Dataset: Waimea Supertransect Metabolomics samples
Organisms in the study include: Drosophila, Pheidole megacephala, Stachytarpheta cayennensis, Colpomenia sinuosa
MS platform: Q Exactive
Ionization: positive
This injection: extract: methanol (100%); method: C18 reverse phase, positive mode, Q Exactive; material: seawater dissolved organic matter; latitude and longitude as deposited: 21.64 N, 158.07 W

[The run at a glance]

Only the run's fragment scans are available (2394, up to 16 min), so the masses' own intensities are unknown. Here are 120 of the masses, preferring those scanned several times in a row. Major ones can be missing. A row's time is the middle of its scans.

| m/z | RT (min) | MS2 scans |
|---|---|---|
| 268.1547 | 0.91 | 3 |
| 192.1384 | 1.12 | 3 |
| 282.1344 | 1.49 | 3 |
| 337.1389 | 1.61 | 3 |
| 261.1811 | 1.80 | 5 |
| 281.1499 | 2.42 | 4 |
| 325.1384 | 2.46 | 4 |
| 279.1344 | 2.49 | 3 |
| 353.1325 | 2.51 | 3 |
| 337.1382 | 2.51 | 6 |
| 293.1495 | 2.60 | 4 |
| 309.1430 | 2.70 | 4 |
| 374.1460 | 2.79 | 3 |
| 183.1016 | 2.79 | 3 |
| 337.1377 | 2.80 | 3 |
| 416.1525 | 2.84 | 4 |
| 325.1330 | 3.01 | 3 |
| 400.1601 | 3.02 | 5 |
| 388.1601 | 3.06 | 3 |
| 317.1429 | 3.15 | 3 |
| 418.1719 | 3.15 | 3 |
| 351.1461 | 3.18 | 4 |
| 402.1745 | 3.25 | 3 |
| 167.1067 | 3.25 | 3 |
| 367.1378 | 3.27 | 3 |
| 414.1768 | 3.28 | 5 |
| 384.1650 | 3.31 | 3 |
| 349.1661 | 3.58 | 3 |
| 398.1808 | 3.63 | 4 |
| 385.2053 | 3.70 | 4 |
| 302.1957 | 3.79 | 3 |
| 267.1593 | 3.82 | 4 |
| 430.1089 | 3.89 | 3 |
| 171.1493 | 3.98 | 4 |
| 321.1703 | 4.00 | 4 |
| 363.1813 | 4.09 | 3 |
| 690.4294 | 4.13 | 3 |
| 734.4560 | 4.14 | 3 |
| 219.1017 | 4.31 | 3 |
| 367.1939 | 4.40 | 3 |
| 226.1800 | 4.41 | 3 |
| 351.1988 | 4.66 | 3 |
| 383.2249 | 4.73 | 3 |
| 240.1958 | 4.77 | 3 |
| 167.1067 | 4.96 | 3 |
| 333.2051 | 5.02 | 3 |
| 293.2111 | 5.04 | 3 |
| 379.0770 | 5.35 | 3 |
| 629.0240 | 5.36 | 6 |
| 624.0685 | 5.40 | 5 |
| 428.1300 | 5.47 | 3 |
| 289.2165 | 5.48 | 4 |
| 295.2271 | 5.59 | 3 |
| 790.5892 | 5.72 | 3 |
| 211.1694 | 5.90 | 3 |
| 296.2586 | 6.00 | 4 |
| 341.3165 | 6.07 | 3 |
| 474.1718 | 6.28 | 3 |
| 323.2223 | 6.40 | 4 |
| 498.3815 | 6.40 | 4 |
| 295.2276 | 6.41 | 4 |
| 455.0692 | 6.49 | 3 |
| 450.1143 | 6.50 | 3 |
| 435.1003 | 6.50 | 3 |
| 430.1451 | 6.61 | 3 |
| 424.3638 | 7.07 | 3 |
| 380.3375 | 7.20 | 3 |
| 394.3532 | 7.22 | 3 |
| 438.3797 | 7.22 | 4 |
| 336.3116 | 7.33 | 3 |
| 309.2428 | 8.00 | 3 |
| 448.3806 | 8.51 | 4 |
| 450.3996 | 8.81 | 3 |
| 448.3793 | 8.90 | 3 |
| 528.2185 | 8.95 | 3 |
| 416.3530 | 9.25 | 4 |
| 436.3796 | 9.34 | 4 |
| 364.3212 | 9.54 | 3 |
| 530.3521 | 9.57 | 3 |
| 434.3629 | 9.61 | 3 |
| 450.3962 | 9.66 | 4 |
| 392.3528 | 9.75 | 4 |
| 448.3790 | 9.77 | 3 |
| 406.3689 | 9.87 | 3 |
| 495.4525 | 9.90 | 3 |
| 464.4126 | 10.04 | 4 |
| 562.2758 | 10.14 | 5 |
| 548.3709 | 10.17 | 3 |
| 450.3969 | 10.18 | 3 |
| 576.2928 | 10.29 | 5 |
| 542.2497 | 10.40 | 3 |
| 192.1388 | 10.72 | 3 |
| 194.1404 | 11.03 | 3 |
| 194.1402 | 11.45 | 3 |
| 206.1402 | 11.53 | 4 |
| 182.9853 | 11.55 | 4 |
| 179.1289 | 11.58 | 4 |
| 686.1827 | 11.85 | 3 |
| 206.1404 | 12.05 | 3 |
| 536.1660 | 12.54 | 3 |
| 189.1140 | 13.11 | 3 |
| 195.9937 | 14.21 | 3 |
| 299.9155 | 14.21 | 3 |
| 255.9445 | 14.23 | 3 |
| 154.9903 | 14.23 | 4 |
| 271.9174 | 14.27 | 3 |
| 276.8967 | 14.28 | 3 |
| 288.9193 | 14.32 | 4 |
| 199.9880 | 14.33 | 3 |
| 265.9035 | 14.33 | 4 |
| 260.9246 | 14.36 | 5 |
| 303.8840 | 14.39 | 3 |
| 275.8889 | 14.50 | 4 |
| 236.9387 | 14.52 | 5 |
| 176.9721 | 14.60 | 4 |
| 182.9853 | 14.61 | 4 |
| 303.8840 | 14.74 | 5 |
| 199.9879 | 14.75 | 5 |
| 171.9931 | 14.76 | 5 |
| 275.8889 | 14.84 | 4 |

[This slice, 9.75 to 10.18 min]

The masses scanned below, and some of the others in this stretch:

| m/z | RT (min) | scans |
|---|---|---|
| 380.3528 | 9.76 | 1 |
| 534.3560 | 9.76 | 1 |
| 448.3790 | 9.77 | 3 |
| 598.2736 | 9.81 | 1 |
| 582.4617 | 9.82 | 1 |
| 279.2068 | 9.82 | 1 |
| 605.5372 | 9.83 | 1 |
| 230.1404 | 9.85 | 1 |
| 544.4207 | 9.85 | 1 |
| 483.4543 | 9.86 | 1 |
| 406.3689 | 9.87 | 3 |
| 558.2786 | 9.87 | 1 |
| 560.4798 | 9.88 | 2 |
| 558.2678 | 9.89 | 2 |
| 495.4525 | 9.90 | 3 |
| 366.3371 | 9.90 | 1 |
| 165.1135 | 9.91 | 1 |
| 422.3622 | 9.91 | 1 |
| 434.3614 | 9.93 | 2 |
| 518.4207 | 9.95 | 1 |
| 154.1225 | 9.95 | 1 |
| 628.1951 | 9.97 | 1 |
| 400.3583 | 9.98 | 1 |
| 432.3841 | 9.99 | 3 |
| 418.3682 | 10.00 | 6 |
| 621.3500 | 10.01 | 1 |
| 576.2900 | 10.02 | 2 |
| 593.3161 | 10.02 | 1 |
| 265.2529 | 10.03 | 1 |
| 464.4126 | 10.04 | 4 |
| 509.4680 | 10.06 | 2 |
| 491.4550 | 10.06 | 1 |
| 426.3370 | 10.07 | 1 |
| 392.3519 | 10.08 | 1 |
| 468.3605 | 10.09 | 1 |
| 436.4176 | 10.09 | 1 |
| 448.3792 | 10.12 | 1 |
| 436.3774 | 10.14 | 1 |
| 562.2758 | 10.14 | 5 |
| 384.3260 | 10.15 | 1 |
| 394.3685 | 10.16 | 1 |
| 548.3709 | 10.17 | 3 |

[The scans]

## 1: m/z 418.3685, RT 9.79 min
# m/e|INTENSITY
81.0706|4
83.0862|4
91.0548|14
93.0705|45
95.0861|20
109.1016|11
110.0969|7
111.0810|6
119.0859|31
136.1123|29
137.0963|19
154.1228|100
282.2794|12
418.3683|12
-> Best ion formula, uncertain: C27H48NO2+. (p = 0.60).
Assigned peaks: 81.0706 = C6H9+; 91.0548 = C7H7+; 93.0705 = C7H9+; 95.0861 = C7H11+; 109.1016 = C8H13+; 110.0969 = C7H12N+; 111.0810 = C7H11O+; 119.0859 = C9H11+; 136.1123 = C9H14N+; 137.0963 = C9H13O+; 154.1228 = C9H16NO+; 282.2794 = C18H36NO+; 418.3683 = C27H48NO2+ precursor

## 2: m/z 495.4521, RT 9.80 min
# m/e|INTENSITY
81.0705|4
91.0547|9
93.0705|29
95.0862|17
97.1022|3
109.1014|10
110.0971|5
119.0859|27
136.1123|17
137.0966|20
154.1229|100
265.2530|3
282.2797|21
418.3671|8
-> Ranked ion formulas (unconfirmed): C30H59N2O3+ 0.77. If right, neutral C30H58N2O3, [M+H]+. If C30H59N2O3+: peaks explained: 282.2797 C18H36NO+, 154.1229 C9H16NO+, 137.0966 C9H13O+, 136.1123 C9H14N+, 119.0859 C9H11+, 110.0971 C7H12N+, 109.1014 C8H13+, 95.0862 C7H11+, 93.0705 C7H9+, 91.0547 C7H7+.

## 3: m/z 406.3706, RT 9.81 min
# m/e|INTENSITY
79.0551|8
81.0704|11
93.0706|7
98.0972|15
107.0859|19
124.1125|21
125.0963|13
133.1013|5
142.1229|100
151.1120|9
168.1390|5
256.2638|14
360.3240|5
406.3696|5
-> The ion is C26H48NO2+. (p = 0.98).
Assigned peaks: 79.0551 = C6H7+; 81.0704 = C6H9+; 93.0706 = C7H9+; 98.0972 = C6H12N+; 107.0859 = C8H11+; 124.1125 = C8H14N+; 125.0963 = C8H13O+; 133.1013 = C10H13+; 142.1229 = C8H16NO+; 151.1120 = C10H15O+; 168.1390 = C10H18NO+; 256.2638 = C16H34NO+; 406.3696 = C26H48NO2+ precursor

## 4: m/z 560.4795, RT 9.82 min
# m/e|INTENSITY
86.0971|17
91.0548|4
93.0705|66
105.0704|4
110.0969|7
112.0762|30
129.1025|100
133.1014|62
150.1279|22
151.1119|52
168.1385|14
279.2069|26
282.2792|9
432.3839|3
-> Low-mass fragments fit 150.1279 C10H16N+, 133.1014 C10H13+, 129.1025 C6H13N2O+, 112.0762 C6H10NO+, 110.0969 C7H12N+, 93.0705 C7H9+, 86.0971 C5H12N+. Ranked ion formulas (unconfirmed): C34H62N3O3+ 0.50.

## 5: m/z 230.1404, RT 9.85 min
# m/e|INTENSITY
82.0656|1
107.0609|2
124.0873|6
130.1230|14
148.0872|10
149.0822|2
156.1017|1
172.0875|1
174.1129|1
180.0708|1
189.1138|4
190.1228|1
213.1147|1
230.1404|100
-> The ion is C12H16N5+. (p = 0.98). Class: Diazines. A better scan would help confirm this.
Assigned peaks: 82.0656 = C5H8N+; 107.0609 = C6H7N2+; 124.0873 = C6H10N3+; 148.0872 = C8H10N3+; 149.0822 = C7H9N4+; 172.0875 = C10H10N3+; 189.1138 = C10H13N4+; 230.1404 = C12H16N5+ precursor

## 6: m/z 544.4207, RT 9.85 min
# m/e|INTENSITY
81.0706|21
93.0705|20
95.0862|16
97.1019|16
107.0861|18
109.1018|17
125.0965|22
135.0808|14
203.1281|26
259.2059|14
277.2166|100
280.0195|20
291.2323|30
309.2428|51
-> Best ion formula, uncertain: C30H58NO7+. (p = 0.72).
Assigned peaks: 81.0706 = C6H9+; 93.0705 = C7H9+; 95.0862 = C7H11+; 97.1019 = C7H13+; 107.0861 = C8H11+; 109.1018 = C8H13+; 125.0965 = C8H13O+; 135.0808 = C9H11O+; 203.1281 = C10H19O4+; 259.2059 = C18H27O+; 277.2166 = C18H29O2+; 291.2323 = C19H31O2+; 309.2428 = C19H33O3+

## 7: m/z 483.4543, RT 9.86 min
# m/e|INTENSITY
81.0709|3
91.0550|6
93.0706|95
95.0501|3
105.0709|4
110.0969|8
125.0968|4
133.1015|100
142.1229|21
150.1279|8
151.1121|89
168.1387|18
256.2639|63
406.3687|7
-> Low-mass fragments fit 150.1279 C10H16N+, 133.1015 C10H13+, 110.0969 C7H12N+, 93.0706 C7H9+, 91.0550 C7H7+. Ranked ion formulas (unconfirmed): C29H59N2O3+ 0.20.

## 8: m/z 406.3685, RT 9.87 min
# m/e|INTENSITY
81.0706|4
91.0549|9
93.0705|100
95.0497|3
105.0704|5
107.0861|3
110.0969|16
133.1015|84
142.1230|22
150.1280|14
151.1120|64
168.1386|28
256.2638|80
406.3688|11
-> The ion is C26H48NO2+. (p = 0.96).
Assigned peaks: 91.0549 = C7H7+; 93.0705 = C7H9+; 105.0704 = C8H9+; 110.0969 = C7H12N+; 133.1015 = C10H13+; 142.1230 = C8H16NO+; 150.1280 = C10H16N+; 151.1120 = C10H15O+; 168.1386 = C10H18NO+; 256.2638 = C16H34NO+; 406.3688 = C26H48NO2+ precursor

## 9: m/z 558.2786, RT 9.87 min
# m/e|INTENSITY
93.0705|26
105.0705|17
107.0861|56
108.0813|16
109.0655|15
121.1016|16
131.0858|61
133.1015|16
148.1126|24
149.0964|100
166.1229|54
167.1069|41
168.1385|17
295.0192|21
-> Low-mass fragments fit 148.1126 C10H14N+, 133.1015 C10H13+, 131.0858 C10H11+, 121.1016 C9H13+, 109.0655 C7H9O+, 108.0813 C7H10N+, 107.0861 C8H11+, 105.0705 C8H9+, 93.0705 C7H9+.

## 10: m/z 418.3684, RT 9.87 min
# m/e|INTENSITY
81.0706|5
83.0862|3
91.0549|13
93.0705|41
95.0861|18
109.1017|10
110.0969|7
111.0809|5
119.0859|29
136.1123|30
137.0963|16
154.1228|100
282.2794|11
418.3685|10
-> Best ion formula, uncertain: C27H48NO2+. (p = 0.60).
Assigned peaks: 81.0706 = C6H9+; 91.0549 = C7H7+; 93.0705 = C7H9+; 95.0861 = C7H11+; 109.1017 = C8H13+; 110.0969 = C7H12N+; 111.0809 = C7H11O+; 119.0859 = C9H11+; 136.1123 = C9H14N+; 137.0963 = C9H13O+; 154.1228 = C9H16NO+; 282.2794 = C18H36NO+; 418.3685 = C27H48NO2+ precursor

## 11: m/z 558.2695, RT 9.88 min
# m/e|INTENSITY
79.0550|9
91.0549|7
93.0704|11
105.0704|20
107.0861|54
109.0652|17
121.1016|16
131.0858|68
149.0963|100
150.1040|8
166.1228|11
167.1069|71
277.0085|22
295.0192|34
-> Low-mass fragments fit 131.0858 C10H11+, 121.1016 C9H13+, 109.0652 C7H9O+, 107.0861 C8H11+, 105.0704 C8H9+, 93.0704 C7H9+, 91.0549 C7H7+, 79.0550 C6H7+.

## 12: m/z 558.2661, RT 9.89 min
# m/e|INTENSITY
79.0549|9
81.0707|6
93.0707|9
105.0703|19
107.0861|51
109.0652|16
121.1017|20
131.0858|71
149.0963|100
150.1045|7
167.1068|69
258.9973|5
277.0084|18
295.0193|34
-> Low-mass fragments fit 131.0858 C10H11+, 121.1017 C9H13+, 109.0652 C7H9O+, 107.0861 C8H11+, 105.0703 C8H9+, 93.0707 C7H9+, 81.0707 C6H9+, 79.0549 C6H7+.

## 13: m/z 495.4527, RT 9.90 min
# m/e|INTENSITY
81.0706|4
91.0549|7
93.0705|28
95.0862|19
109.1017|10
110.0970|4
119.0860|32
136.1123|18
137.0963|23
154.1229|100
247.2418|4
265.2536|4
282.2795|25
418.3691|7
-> Ranked ion formulas (unconfirmed): C30H59N2O3+ 0.78. If right, neutral C30H58N2O3, [M+H]+. If C30H59N2O3+: assigned ions: 418.3691 C27H48NO2+, 282.2795 C18H36NO+, 154.1229 C9H16NO+, 137.0963 C9H13O+, 136.1123 C9H14N+, 119.0860 C9H11+, 110.0970 C7H12N+, 109.1017 C8H13+, 95.0862 C7H11+, 93.0705 C7H9+, 91.0549 C7H7+, 81.0706 C6H9+.

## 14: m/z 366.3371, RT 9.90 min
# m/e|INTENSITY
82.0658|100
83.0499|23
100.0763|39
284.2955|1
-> The ion is C23H44NO2+. (p = 0.99).
Assigned peaks: 82.0658 = C5H8N+; 83.0499 = C5H7O+; 100.0763 = C5H10NO+

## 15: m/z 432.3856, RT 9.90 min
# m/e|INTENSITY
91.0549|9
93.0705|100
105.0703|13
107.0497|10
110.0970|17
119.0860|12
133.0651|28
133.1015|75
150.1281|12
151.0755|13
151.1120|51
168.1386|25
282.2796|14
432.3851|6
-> Ion C28H50NO2+, likely [M+H]+ of C28H49NO2; structure open. (p = 0.75).
Assigned peaks: 91.0549 = C7H7+; 93.0705 = C7H9+; 105.0703 = C8H9+; 107.0497 = C7H7O+; 110.0970 = C7H12N+; 119.0860 = C9H11+; 133.0651 = C9H9O+; 133.1015 = C10H13+; 150.1281 = C10H16N+; 151.0755 = C9H11O2+; 151.1120 = C10H15O+; 168.1386 = C10H18NO+; 282.2796 = C18H36NO+; 432.3851 = C28H50NO2+ precursor

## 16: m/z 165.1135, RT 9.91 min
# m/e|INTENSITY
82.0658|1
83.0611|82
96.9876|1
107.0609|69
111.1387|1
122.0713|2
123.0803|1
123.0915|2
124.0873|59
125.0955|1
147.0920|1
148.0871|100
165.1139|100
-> The ion is C8H13N4+. (p = 1.00).
Assigned peaks: 83.0611 = C4H7N2+; 107.0609 = C6H7N2+; 124.0873 = C6H10N3+; 148.0871 = C8H10N3+; 165.1139 = C8H13N4+ precursor

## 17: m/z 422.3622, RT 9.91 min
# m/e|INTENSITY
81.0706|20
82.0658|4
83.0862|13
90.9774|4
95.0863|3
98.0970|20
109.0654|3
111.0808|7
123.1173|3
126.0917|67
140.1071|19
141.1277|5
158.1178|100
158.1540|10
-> Ion C26H48NO3+, likely [M+H]+ of C26H47NO3; structure open. (p = 0.78).
Assigned peaks: 81.0706 = C6H9+; 83.0862 = C6H11+; 98.0970 = C6H12N+; 111.0808 = C7H11O+; 126.0917 = C7H12NO+; 140.1071 = C8H14NO+; 141.1277 = C9H17O+; 158.1178 = C8H16NO2+; 158.1540 = C9H20NO+

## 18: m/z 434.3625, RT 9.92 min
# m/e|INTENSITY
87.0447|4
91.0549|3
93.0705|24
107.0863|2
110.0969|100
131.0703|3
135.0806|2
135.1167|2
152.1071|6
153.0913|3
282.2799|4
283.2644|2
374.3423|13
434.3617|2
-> The ion is C27H48NO3+. (p = 0.99).
Assigned peaks: 87.0447 = C4H7O2+; 93.0705 = C7H9+; 110.0969 = C7H12N+; 152.1071 = C9H14NO+; 374.3423 = C25H44NO+; 434.3617 = C27H48NO3+ precursor

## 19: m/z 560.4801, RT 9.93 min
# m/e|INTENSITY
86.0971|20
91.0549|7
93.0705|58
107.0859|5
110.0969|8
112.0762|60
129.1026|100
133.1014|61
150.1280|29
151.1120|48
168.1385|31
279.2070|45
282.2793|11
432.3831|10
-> Low-mass fragments fit 150.1280 C10H16N+, 133.1014 C10H13+, 129.1026 C6H13N2O+, 112.0762 C6H10NO+, 110.0969 C7H12N+, 107.0859 C8H11+, 93.0705 C7H9+, 91.0549 C7H7+, 86.0971 C5H12N+. Ranked ion formulas (unconfirmed): C34H62N3O3+ 0.48.

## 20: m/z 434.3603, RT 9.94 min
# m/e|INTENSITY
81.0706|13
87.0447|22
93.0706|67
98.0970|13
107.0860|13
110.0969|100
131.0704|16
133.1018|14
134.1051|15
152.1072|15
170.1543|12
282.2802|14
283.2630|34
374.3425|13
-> Low-mass fragments fit 133.1018 C10H13+, 110.0969 C7H12N+, 107.0860 C8H11+, 98.0970 C6H12N+, 93.0706 C7H9+, 87.0447 C4H7O2+, 81.0706 C6H9+.

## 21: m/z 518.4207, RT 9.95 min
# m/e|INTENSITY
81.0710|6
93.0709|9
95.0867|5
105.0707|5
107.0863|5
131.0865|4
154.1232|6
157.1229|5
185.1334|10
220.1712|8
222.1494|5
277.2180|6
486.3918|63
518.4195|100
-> Low-mass fragments fit 157.1229 C9H17O2+, 154.1232 C9H16NO+, 131.0865 C10H11+, 107.0863 C8H11+, 105.0707 C8H9+, 93.0709 C7H9+.

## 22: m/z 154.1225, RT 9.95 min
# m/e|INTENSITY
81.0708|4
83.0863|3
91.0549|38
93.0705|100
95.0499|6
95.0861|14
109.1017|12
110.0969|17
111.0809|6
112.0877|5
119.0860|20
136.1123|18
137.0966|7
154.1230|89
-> The ion is C9H16NO+. (p = 1.00).
Assigned peaks: 91.0549 = C7H7+; 93.0705 = C7H9+; 95.0499 = C6H7O+; 95.0861 = C7H11+; 109.1017 = C8H13+; 110.0969 = C7H12N+; 111.0809 = C7H11O+; 119.0860 = C9H11+; 136.1123 = C9H14N+; 137.0966 = C9H13O+; 154.1230 = C9H16NO+ precursor

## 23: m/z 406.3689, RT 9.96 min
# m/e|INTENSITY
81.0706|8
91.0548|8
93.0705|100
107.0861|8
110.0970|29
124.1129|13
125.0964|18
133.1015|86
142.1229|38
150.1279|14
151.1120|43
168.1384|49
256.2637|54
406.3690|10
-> The ion is C26H48NO2+. (p = 0.96).
Assigned peaks: 81.0706 = C6H9+; 91.0548 = C7H7+; 93.0705 = C7H9+; 107.0861 = C8H11+; 110.0970 = C7H12N+; 124.1129 = C8H14N+; 125.0964 = C8H13O+; 133.1015 = C10H13+; 142.1229 = C8H16NO+; 150.1279 = C10H16N+; 151.1120 = C10H15O+; 168.1384 = C10H18NO+; 256.2637 = C16H34NO+; 406.3690 = C26H48NO2+ precursor

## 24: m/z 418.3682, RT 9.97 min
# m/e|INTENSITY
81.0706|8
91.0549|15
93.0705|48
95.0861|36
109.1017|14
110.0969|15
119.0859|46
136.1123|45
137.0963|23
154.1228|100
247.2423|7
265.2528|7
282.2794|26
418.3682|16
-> Best ion formula, uncertain: C27H48NO2+. (p = 0.60).
Assigned peaks: 81.0706 = C6H9+; 91.0549 = C7H7+; 93.0705 = C7H9+; 95.0861 = C7H11+; 109.1017 = C8H13+; 110.0969 = C7H12N+; 119.0859 = C9H11+; 136.1123 = C9H14N+; 137.0963 = C9H13O+; 154.1228 = C9H16NO+; 247.2423 = C18H31+; 265.2528 = C18H33O+; 282.2794 = C18H36NO+; 418.3682 = C27H48NO2+ precursor

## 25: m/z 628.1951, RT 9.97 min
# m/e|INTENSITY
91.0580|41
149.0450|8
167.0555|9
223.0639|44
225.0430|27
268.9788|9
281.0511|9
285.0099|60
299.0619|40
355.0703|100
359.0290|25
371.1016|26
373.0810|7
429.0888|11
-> Likely siloxane background ion. (p = 0.95)

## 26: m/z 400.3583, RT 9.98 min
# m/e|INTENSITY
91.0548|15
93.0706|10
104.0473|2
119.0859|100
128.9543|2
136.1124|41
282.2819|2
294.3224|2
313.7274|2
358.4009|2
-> The ion is C27H46NO+. (p = 1.00).
Assigned peaks: 91.0548 = C7H7+; 93.0706 = C7H9+; 119.0859 = C9H11+; 136.1124 = C9H14N+

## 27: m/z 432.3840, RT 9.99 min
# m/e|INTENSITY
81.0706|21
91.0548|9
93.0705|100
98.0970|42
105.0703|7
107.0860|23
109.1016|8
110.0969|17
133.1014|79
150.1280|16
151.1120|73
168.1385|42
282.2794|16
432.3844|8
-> Ion C28H50NO2+, likely [M+H]+ of C28H49NO2; structure open. (p = 0.77).
Assigned peaks: 81.0706 = C6H9+; 91.0548 = C7H7+; 93.0705 = C7H9+; 98.0970 = C6H12N+; 105.0703 = C8H9+; 107.0860 = C8H11+; 109.1016 = C8H13+; 110.0969 = C7H12N+; 133.1014 = C10H13+; 150.1280 = C10H16N+; 151.1120 = C10H15O+; 168.1385 = C10H18NO+; 282.2794 = C18H36NO+; 432.3844 = C28H50NO2+ precursor

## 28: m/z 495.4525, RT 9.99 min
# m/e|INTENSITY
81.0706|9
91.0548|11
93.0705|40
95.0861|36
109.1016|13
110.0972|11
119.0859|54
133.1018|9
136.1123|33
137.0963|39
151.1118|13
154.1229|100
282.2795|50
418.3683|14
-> Best ion formula, uncertain: C30H59N2O3+. Another ion of the same compound would help confirm this. (p = 0.83).
Assigned peaks: 81.0706 = C6H9+; 91.0548 = C7H7+; 93.0705 = C7H9+; 95.0861 = C7H11+; 109.1016 = C8H13+; 110.0972 = C7H12N+; 119.0859 = C9H11+; 133.1018 = C10H13+; 136.1123 = C9H14N+; 137.0963 = C9H13O+; 151.1118 = C10H15O+; 154.1229 = C9H16NO+; 282.2795 = C18H36NO+; 418.3683 = C27H48NO2+

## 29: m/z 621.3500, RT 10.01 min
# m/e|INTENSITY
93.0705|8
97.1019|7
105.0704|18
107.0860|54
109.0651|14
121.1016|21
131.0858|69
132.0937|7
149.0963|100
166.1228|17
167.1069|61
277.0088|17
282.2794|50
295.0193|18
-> Low-mass fragments fit 131.0858 C10H11+, 121.1016 C9H13+, 109.0651 C7H9O+, 107.0860 C8H11+, 105.0704 C8H9+, 97.1019 C7H13+, 93.0705 C7H9+.

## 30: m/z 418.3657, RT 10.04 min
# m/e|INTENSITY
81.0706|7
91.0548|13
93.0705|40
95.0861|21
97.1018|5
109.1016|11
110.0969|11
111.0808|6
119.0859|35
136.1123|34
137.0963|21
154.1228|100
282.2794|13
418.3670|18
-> Best ion formula, uncertain: C27H48NO2+. (p = 0.60).
Assigned peaks: 81.0706 = C6H9+; 91.0548 = C7H7+; 93.0705 = C7H9+; 95.0861 = C7H11+; 97.1018 = C7H13+; 109.1016 = C8H13+; 110.0969 = C7H12N+; 111.0808 = C7H11O+; 119.0859 = C9H11+; 136.1123 = C9H14N+; 137.0963 = C9H13O+; 154.1228 = C9H16NO+; 282.2794 = C18H36NO+; 418.3670 = C27H48NO2+ precursor

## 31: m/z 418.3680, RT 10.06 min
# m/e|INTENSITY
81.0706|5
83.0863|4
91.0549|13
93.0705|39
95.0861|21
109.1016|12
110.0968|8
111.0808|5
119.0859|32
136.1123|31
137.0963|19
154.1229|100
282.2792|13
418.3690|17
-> Best ion formula, uncertain: C27H48NO2+. (p = 0.60).
Assigned peaks: 81.0706 = C6H9+; 91.0549 = C7H7+; 93.0705 = C7H9+; 95.0861 = C7H11+; 109.1016 = C8H13+; 110.0968 = C7H12N+; 111.0808 = C7H11O+; 119.0859 = C9H11+; 136.1123 = C9H14N+; 137.0963 = C9H13O+; 154.1229 = C9H16NO+; 282.2792 = C18H36NO+; 418.3690 = C27H48NO2+ precursor

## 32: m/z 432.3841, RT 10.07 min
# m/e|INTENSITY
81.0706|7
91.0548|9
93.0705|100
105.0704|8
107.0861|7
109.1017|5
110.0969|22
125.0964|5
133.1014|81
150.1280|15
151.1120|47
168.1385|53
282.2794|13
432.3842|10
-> The ion is C28H50NO2+. (p = 0.95).
Assigned peaks: 81.0706 = C6H9+; 91.0548 = C7H7+; 93.0705 = C7H9+; 105.0704 = C8H9+; 107.0861 = C8H11+; 109.1017 = C8H13+; 110.0969 = C7H12N+; 125.0964 = C8H13O+; 133.1014 = C10H13+; 150.1280 = C10H16N+; 151.1120 = C10H15O+; 168.1385 = C10H18NO+; 282.2794 = C18H36NO+; 432.3842 = C28H50NO2+ precursor

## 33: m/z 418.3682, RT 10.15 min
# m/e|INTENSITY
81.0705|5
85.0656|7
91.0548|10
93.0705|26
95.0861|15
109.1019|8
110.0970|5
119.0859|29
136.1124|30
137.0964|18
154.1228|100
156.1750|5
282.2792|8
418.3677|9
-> Best ion formula, uncertain: C27H48NO2+. (p = 0.60).
Assigned peaks: 81.0705 = C6H9+; 85.0656 = C5H9O+; 91.0548 = C7H7+; 93.0705 = C7H9+; 95.0861 = C7H11+; 109.1019 = C8H13+; 110.0970 = C7H12N+; 119.0859 = C9H11+; 136.1124 = C9H14N+; 137.0964 = C9H13O+; 154.1228 = C9H16NO+; 156.1750 = C10H22N+; 282.2792 = C18H36NO+; 418.3677 = C27H48NO2+ precursor

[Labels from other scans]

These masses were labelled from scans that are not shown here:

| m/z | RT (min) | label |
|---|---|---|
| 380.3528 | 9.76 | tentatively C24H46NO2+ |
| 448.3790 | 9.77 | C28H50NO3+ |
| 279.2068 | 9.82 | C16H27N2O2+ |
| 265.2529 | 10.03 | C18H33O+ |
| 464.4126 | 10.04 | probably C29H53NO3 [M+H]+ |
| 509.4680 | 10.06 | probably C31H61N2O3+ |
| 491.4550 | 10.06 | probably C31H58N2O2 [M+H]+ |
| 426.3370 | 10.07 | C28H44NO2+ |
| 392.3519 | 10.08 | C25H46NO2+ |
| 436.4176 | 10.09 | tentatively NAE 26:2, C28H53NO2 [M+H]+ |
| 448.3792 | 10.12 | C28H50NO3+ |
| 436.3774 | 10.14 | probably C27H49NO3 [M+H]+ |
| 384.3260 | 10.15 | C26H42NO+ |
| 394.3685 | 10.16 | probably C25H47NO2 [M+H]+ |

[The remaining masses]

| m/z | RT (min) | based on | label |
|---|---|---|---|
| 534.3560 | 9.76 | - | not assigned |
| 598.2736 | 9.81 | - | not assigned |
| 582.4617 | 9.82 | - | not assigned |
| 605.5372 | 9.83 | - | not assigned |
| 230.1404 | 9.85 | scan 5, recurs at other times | probably C12H16N5+ (perhaps background, or a peak's tail) |
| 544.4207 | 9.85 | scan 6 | tentatively C30H58NO7+ |
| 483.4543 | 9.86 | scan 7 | not assigned |
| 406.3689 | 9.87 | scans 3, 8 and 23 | C26H48NO2+ |
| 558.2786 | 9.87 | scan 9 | not assigned |
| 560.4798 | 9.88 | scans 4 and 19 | not assigned |
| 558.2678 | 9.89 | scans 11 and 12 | not assigned |
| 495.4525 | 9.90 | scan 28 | tentatively C30H59N2O3+ |
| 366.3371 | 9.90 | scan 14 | C23H44NO2+ |
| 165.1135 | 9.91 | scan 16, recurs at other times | C8H13N4+ (perhaps background, or a peak's tail) |
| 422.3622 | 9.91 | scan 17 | probably C26H47NO3 [M+H]+ |
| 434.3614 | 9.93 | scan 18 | C27H48NO3+ |
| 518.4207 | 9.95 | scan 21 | not assigned |
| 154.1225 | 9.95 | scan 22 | C9H16NO+ |
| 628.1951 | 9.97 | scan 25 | probably a siloxane background ion |
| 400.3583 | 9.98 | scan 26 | C27H46NO+ |
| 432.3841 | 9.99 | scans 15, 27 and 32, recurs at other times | probably C28H49NO2 [M+H]+ (perhaps background, or a peak's tail) |
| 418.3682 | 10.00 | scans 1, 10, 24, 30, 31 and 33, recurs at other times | tentatively C27H48NO2+ (perhaps background, or a peak's tail) |
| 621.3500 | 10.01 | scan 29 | not assigned |
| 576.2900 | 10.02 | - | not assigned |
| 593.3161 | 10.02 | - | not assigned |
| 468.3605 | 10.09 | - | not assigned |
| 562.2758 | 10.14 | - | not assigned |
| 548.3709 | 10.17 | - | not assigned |